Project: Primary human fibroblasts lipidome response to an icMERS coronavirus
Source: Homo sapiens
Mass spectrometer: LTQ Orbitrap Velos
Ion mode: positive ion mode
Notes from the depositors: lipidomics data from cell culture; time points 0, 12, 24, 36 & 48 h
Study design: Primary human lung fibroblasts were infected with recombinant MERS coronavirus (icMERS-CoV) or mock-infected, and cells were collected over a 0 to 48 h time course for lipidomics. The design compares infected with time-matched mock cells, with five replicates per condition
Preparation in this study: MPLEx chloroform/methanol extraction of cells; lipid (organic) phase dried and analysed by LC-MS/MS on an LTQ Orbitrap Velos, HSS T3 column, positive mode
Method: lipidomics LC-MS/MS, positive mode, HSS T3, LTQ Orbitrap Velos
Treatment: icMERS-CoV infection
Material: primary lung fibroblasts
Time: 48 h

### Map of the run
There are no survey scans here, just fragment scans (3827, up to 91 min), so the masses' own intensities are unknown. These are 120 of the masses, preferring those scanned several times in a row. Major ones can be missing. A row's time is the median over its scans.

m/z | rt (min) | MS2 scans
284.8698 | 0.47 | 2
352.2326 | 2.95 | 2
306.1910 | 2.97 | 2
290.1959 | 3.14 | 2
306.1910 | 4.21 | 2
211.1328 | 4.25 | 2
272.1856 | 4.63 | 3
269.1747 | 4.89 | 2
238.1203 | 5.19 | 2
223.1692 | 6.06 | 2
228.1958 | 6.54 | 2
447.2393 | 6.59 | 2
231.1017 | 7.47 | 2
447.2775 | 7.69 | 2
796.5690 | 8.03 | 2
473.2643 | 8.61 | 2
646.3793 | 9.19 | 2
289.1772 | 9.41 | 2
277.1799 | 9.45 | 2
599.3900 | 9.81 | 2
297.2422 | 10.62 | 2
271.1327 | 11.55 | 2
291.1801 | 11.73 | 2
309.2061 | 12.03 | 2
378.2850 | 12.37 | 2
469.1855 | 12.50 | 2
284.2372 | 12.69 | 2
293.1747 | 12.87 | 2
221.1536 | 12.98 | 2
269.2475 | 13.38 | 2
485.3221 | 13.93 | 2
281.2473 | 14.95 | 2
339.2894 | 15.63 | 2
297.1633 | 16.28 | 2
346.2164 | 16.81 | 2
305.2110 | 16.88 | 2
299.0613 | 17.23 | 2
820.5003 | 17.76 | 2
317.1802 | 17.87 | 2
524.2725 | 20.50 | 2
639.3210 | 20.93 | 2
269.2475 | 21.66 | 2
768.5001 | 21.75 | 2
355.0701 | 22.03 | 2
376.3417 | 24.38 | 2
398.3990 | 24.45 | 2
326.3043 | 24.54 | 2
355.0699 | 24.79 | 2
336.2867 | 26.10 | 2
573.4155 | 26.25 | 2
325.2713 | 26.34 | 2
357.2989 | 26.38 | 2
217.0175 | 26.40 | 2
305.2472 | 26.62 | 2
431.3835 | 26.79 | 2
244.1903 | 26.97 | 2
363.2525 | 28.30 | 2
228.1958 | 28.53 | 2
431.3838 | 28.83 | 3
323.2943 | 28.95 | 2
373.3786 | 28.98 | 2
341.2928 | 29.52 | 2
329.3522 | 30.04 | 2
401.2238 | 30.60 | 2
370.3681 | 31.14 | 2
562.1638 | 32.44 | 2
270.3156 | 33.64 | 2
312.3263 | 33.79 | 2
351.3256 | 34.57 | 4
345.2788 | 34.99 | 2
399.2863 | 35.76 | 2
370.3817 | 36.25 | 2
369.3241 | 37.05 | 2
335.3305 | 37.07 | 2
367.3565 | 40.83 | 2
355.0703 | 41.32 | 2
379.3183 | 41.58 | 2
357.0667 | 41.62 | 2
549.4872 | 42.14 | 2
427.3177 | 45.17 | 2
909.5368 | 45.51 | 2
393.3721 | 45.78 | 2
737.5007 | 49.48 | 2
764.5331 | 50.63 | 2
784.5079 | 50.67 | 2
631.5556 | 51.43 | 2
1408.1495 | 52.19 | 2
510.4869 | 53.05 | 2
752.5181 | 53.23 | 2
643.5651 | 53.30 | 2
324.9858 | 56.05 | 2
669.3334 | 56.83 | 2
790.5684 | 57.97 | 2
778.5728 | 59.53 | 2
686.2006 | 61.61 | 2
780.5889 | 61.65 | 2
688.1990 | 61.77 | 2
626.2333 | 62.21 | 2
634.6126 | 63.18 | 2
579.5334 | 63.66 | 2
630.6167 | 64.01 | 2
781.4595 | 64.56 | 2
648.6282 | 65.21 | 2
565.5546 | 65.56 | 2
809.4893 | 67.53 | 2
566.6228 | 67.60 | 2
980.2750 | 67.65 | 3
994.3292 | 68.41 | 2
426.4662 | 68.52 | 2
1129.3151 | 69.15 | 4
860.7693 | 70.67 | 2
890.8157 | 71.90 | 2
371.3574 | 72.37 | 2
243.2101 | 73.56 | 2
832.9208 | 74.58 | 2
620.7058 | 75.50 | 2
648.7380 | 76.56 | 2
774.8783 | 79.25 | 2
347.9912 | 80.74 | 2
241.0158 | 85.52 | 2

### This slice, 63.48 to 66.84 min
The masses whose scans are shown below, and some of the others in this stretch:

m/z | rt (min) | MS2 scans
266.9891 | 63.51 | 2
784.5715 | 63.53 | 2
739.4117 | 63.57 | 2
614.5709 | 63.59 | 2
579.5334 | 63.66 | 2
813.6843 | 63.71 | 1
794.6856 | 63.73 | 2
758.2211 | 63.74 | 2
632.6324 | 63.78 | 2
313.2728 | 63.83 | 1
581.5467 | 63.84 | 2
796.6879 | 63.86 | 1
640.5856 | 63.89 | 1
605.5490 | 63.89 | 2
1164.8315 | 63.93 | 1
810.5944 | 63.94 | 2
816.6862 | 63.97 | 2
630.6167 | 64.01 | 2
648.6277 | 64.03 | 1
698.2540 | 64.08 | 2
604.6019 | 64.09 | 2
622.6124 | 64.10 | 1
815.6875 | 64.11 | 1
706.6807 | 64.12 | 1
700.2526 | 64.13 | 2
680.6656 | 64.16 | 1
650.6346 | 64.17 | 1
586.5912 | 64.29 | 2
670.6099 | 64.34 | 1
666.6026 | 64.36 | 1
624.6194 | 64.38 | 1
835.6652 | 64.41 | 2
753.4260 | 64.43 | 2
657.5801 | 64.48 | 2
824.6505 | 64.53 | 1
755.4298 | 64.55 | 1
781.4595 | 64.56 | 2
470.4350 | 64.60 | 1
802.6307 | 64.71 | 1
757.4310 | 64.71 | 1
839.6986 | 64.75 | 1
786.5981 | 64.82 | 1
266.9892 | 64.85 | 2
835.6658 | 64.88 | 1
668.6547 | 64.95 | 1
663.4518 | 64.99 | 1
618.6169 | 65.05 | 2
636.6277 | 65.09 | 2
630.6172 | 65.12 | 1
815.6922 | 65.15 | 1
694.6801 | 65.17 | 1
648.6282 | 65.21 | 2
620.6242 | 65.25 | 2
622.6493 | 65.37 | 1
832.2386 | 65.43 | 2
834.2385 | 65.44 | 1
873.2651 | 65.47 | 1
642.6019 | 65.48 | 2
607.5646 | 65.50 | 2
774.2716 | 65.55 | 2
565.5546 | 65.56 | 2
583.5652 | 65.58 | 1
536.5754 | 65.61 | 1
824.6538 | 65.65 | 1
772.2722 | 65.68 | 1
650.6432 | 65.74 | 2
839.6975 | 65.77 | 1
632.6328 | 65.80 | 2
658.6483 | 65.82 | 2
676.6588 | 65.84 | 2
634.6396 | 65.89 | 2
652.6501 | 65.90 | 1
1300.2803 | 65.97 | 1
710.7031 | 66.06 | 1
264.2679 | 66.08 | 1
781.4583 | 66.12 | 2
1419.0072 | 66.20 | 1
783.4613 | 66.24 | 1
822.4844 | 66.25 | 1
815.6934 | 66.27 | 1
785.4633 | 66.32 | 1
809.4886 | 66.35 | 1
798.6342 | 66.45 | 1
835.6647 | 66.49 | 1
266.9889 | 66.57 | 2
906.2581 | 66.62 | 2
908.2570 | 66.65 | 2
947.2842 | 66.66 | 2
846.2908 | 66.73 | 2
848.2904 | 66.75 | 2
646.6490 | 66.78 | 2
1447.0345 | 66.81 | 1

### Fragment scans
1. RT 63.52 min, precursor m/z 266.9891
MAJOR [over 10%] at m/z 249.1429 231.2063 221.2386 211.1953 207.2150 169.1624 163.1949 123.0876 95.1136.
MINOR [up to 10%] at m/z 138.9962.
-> Reads as inorganic or metal-containing ion. This scan alone may not settle the call.

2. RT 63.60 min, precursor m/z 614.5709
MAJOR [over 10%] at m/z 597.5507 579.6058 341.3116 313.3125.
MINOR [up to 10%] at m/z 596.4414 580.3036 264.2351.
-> Best ion formula, uncertain: C37H76NO5+.

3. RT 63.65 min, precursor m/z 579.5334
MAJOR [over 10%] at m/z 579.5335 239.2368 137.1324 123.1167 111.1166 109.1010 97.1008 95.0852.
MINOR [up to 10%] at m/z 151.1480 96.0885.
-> Best ion formula, uncertain: C37H71O4+.
Assigned peaks:
579.5335 precursor
239.2368 C16H31O+
151.1480 C11H19+
137.1324 C10H17+
123.1167 C9H15+
111.1166 C8H15+
109.1010 C8H13+
97.1008 C7H13+
95.0852 C7H11+

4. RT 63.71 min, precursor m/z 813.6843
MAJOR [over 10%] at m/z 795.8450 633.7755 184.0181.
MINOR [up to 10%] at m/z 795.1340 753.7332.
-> Best ion formula, uncertain: C47H94N2O6P+. This scan alone may not settle the call.

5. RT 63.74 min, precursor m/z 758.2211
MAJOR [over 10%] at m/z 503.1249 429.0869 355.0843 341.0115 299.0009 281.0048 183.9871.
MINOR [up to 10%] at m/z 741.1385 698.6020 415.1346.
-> Reads as siloxane background ion. This scan alone may not settle the call.

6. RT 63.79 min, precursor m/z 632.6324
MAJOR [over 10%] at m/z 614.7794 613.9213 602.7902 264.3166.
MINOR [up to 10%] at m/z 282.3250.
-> Ion formula C42H82NO2+; adduct and structure open. This scan alone may not settle the call. Much of the strong signal is not assigned to this ion.

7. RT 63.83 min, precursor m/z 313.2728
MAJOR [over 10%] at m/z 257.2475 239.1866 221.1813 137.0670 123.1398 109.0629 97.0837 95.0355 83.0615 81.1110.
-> Best ion formula, uncertain: C19H37O3+. Much of the strong signal is not assigned to this ion.

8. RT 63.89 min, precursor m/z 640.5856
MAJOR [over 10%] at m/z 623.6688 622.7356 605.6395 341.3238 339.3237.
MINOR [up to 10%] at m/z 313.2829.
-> Ion formula C39H78NO5+; adduct and structure open. Much of the strong signal is not assigned to this ion.

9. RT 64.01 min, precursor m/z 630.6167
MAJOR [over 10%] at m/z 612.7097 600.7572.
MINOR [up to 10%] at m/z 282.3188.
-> Ion formula C42H80NO2+; adduct and structure open. This scan alone may not settle the call. Much of the strong signal is not assigned to this ion.

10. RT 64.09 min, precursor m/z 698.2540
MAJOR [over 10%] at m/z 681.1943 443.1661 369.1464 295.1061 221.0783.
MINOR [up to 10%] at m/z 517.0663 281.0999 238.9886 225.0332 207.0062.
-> Reads as siloxane background ion. This scan alone may not settle the call.

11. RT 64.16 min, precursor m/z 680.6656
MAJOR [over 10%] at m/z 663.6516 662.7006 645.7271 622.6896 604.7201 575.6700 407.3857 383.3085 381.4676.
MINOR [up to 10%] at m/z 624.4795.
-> Reads as inorganic or metal-containing ion.

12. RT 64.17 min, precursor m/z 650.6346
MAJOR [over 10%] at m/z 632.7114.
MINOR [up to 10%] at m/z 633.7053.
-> Reads as inorganic or metal-containing ion.

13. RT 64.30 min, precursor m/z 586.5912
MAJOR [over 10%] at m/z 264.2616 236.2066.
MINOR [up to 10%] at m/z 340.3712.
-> Best ion formula, uncertain: C40H76NO+. This scan alone may not settle the call. Much of the strong signal is not assigned to this ion.

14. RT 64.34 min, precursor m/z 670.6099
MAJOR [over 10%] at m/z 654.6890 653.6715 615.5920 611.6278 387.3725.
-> Reads as inorganic or metal-containing ion.

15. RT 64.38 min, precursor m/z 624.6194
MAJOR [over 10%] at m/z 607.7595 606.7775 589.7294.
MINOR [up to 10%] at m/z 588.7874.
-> Reads as inorganic or metal-containing ion.

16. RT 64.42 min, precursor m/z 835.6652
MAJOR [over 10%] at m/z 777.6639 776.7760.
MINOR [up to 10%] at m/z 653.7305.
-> Lipid SM 42:2;O2 (C47H93N2O6P, [M+Na]+); chains and positions are not fixed. This scan alone may not settle the call.
Assigned peaks:
777.6639 C47H90N2O4P+

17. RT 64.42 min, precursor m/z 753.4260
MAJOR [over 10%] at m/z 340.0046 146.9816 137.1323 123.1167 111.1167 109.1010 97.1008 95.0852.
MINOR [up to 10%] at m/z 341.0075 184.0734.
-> By mass alone: 137.1323 C10H17+, 123.1167 C9H15+, 111.1167 C8H15+, 109.1010 C8H13+, 97.1008 C7H13+, 95.0852 C7H11+.

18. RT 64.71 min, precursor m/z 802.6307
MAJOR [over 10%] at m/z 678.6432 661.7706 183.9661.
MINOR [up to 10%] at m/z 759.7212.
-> Best ion formula, uncertain: C45H89NO8P+. Much of the strong signal is not assigned to this ion.

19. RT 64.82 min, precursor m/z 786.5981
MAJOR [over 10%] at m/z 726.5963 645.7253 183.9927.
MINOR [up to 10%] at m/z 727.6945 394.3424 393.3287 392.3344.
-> Best ion formula, uncertain: C44H85NO8P+. This scan alone may not settle the call.
Assigned peaks:
394.3424 C21H49NO3P+
183.9927 C7H5O4P+•

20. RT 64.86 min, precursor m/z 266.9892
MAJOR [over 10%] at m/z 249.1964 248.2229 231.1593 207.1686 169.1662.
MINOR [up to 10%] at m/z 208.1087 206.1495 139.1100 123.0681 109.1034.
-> Reads as inorganic or metal-containing ion. This scan alone may not settle the call.

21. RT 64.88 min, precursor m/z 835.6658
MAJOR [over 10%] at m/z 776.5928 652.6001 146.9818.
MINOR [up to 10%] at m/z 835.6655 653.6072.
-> Ion C47H93N2NaO6P+, likely [M+Na]+ of C47H93N2O6P; structure open. Class: Sphingolipids.
Assigned peaks:
835.6655 precursor
776.5928 C44H84NNaO6P+ loss of C3H9N
146.9818 C2H5NaO4P+

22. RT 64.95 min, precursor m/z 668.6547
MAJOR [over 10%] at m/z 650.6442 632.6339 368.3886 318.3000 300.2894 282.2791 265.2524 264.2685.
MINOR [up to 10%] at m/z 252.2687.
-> Probably Cer 42:0;O3, C42H85NO4, as [M+H]+.
Assigned peaks:
650.6442 C42H84NO3+ loss of H2O
632.6339 C42H82NO2+ loss of 2 H2O
368.3886 C24H50NO+
318.3000 C18H40NO3+
300.2894 C18H38NO2+
282.2791 C18H36NO+
265.2524 C18H33O+
264.2685 C18H34N+
252.2687 C17H34N+

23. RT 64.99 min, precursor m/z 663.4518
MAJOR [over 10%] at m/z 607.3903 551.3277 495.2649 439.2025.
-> Level 2: Tris(2,4-di-tert-butylphenyl)phosphate | C42H63O4P | [M+H]+ | CC(C)(C)c1ccc(OP(=O)(Oc2ccc(C(C)(C)C)cc2C(C)(C)C)Oc2ccc(C(C)(C)C)cc2C(C)(C)C)c(C(C)(C)C)c1. Compound class: Organic phosphoric acids and derivatives.
Assigned peaks:
607.3903 C38H56O4P+ loss of C4H8
551.3277 C34H48O4P+
495.2649 C30H40O4P+
439.2025 C26H32O4P+

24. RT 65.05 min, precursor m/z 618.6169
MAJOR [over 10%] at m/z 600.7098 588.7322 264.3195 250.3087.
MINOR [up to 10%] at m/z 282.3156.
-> Ion formula C41H80NO2+; adduct and structure open. This scan alone may not settle the call. Much of the strong signal is not assigned to this ion.

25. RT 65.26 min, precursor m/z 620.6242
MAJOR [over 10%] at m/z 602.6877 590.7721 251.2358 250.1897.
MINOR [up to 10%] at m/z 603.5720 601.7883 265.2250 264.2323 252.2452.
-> Best ion formula, uncertain: C41H80NO2+. The selected precursor is its M+2 isotope peak.

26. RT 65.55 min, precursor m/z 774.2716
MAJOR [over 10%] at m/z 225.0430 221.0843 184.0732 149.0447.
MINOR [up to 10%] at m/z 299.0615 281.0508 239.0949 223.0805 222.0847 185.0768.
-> Reads as siloxane background ion.

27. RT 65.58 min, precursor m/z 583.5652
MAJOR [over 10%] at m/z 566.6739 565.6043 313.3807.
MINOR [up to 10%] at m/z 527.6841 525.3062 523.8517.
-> Ion formula C37H75O4+; adduct and structure open. This scan alone may not settle the call. Much of the strong signal is not assigned to this ion.

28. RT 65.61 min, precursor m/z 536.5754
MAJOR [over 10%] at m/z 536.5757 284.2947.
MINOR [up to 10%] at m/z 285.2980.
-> [M+H]+ of C36H73NO; probably N-octadecyloctadecanamide, CCCCCCCCCCCCCCCCCCNC(=O)CCCCCCCCCCCCCCCCC or a near isomer. Class: Fatty Acyls.
Assigned peaks:
536.5757 precursor
284.2947 C18H38NO+

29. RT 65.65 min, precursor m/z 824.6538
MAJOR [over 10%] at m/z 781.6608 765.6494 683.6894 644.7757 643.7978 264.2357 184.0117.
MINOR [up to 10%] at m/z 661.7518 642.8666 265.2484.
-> Best ion formula, uncertain: C48H91NO7P+. This scan alone may not settle the call.

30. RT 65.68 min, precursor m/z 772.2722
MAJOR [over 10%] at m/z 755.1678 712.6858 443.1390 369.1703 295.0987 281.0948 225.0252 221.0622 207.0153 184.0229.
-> Reads as siloxane background ion. This scan alone may not settle the call.

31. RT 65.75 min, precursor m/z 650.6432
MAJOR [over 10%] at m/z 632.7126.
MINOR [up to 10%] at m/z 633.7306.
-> Best ion formula, uncertain: C42H84NO3+. Much of the strong signal is not assigned to this ion.

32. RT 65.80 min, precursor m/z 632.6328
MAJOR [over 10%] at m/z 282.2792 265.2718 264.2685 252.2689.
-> The fragments point to ceramide: Cer 18:1;O2/24:0, C42H83NO3, [M+H-H2O]+.
Assigned peaks:
282.2792 C18H36NO+
264.2685 C18H34N+
252.2689 C17H34N+

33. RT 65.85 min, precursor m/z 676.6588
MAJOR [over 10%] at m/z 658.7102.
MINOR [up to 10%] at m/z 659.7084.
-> Ion formula C44H86NO3+; adduct and structure open. This scan alone may not settle the call. Much of the strong signal is not assigned to this ion.

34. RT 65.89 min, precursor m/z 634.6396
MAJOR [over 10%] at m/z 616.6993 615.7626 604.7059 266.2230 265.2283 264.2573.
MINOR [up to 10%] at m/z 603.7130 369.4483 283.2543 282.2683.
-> Best ion formula, uncertain: C42H82NO2+. The selected precursor is its M+2 isotope peak.

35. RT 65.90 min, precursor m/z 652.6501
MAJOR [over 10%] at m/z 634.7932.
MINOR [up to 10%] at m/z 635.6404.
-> Best ion formula, uncertain: C42H84NO3+. The selected precursor is its M+2 isotope peak.

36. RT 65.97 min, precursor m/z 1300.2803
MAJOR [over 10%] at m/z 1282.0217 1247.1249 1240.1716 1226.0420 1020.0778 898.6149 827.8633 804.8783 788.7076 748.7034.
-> Best ion formula, uncertain: C84H167N2O6+. Another ion of the same compound would help confirm this. Much of the strong signal is not assigned to this ion.

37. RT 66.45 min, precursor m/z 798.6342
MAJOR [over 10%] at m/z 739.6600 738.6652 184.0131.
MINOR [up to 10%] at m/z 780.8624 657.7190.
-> Tentatively the lipid PC 38:1 (C46H90NO8P, [M+H-H2O]+).

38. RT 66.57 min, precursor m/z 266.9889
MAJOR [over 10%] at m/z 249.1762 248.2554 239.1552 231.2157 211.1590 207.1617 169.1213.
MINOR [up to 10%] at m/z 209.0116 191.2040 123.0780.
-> Reads as inorganic or metal-containing ion. This scan alone may not settle the call.

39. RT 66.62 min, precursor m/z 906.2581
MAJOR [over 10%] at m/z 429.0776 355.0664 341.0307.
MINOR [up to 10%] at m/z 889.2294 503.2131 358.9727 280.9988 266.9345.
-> Reads as siloxane background ion. This scan alone may not settle the call.

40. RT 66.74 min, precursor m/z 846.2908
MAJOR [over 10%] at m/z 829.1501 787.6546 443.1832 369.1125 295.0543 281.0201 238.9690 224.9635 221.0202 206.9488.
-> Reads as siloxane background ion. This scan alone may not settle the call.

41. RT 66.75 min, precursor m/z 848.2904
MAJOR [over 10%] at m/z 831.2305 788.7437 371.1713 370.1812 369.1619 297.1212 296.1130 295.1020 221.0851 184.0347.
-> Reads as siloxane background ion. This scan alone may not settle the call.

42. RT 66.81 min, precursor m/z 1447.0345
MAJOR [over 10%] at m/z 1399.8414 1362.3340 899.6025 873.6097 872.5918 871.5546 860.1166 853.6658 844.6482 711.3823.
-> Best ion formula, uncertain: C79H150NO17P2+. Much of the strong signal is not assigned to this ion.

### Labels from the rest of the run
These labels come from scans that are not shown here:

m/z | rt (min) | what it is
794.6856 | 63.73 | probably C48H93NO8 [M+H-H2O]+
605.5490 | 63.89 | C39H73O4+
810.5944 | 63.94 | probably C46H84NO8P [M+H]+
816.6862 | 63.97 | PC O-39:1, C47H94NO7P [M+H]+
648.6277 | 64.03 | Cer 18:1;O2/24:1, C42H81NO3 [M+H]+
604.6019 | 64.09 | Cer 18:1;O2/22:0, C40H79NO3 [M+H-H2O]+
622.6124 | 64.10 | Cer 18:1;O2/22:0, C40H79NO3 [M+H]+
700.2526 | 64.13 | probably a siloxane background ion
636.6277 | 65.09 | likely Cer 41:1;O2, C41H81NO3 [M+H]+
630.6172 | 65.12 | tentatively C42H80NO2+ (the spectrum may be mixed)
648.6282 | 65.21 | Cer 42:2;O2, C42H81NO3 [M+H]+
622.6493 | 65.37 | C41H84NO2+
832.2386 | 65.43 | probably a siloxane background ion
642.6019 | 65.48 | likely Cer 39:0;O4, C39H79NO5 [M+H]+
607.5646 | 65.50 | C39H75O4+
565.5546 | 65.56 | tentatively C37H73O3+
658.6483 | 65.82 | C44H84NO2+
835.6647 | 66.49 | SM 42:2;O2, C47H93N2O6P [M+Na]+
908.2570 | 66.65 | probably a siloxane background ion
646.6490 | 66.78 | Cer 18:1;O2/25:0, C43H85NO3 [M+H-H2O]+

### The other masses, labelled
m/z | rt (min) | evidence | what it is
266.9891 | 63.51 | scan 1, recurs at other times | probably an inorganic or metal-containing ion (perhaps background, or a peak's tail)
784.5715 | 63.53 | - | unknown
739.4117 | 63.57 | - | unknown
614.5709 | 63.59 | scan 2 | tentatively C37H76NO5+
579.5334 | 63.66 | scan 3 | tentatively C37H71O4+
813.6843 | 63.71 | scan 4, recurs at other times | tentatively C47H94N2O6P+ (perhaps background, or a peak's tail)
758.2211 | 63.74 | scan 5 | probably a siloxane background ion
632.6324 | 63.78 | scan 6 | probably C42H82NO2+ (the spectrum may be mixed)
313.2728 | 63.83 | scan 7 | tentatively C19H37O3+ (the spectrum may be mixed)
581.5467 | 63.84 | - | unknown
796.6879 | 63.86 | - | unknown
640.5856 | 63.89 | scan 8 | probably C39H78NO5+ (the spectrum may be mixed)
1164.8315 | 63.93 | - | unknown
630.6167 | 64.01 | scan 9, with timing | probably [M+H-H2O]+ of the molecule that gives 648.6277 (Cer 18:1;O2/24:1)
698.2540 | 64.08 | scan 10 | probably a siloxane background ion
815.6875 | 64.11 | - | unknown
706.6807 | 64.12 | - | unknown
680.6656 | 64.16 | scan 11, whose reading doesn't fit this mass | unknown
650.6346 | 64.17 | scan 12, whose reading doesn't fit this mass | unknown
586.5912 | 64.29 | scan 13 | tentatively C40H76NO+ (the spectrum may be mixed)
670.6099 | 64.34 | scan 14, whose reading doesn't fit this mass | unknown
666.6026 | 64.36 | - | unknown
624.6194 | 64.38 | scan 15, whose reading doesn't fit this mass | unknown
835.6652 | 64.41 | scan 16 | likely SM 42:2;O2, C47H93N2O6P [M+Na]+
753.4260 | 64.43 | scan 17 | unknown
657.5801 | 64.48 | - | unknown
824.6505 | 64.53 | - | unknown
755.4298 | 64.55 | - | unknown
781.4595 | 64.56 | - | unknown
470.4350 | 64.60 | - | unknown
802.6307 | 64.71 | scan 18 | tentatively C45H89NO8P+ (the spectrum may be mixed)
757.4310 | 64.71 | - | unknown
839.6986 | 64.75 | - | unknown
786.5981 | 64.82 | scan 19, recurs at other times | tentatively C44H85NO8P+ (perhaps background, or a peak's tail)
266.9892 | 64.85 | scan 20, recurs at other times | probably an inorganic or metal-containing ion (perhaps background, or a peak's tail)
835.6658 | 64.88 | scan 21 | probably C47H93N2O6P [M+Na]+
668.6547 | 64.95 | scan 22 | likely Cer 42:0;O3, C42H85NO4 [M+H]+
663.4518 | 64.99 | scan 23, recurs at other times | putatively Tris(2,4-di-tert-butylphenyl)phosphate, C42H63O4P [M+H]+, usually a lab contaminant (perhaps background, or a peak's tail)
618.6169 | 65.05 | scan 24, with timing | probably [M+H-H2O]+ of the molecule that gives 636.6277 (likely Cer 41:1;O2)
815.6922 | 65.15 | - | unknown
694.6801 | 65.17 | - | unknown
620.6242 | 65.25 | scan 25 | perhaps an isotope peak of C41H80NO2+
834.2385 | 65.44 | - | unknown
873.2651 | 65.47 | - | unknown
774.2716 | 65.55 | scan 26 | probably a siloxane background ion
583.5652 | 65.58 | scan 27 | probably C37H75O4+ (the spectrum may be mixed)
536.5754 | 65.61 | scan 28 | likely N-octadecyloctadecanamide or an isomer, C36H73NO [M+H]+, usually a lab contaminant
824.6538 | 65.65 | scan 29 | tentatively C48H91NO7P+
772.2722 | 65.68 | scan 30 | probably a siloxane background ion
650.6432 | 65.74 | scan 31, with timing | probably [M+H]+ of the molecule that gives 632.6328 (Cer 18:1;O2/24:0)
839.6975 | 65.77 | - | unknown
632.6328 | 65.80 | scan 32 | Cer 18:1;O2/24:0, C42H83NO3 [M+H-H2O]+
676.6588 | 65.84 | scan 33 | probably C44H86NO3+ (the spectrum may be mixed)
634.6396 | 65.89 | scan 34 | perhaps an isotope peak of C42H82NO2+
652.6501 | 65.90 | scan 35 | perhaps an isotope peak of C42H84NO3+
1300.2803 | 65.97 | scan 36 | tentatively C84H167N2O6+ (the spectrum may be mixed)
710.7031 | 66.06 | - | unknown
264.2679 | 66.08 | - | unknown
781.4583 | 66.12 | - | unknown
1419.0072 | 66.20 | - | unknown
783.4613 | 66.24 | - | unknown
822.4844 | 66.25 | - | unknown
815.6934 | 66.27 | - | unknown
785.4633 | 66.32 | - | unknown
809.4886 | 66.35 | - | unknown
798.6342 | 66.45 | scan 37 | tentatively PC 38:1, C46H90NO8P [M+H-H2O]+
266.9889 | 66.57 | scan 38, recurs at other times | probably an inorganic or metal-containing ion (perhaps background, or a peak's tail)
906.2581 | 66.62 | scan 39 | probably a siloxane background ion
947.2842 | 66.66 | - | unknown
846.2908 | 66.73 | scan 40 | probably a siloxane background ion
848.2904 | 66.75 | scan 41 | probably a siloxane background ion
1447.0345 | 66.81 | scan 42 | tentatively C79H150NO17P2+ (the spectrum may be mixed)

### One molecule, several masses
- At 64.03 min, 2 masses probably come from one molecule, Cer 18:1;O2/24:1 (C42H81NO3): 648.6277 [M+H]+ and 630.6167 [M+H-H2O]+.
- At 65.09 min, 2 masses probably come from one molecule, likely Cer 41:1;O2 (C41H81NO3): 636.6277 [M+H]+ and 618.6169 [M+H-H2O]+.
- At 65.80 min, 2 masses probably come from one molecule, Cer 18:1;O2/24:0 (C42H83NO3): 632.6328 [M+H-H2O]+ and 650.6432 [M+H]+.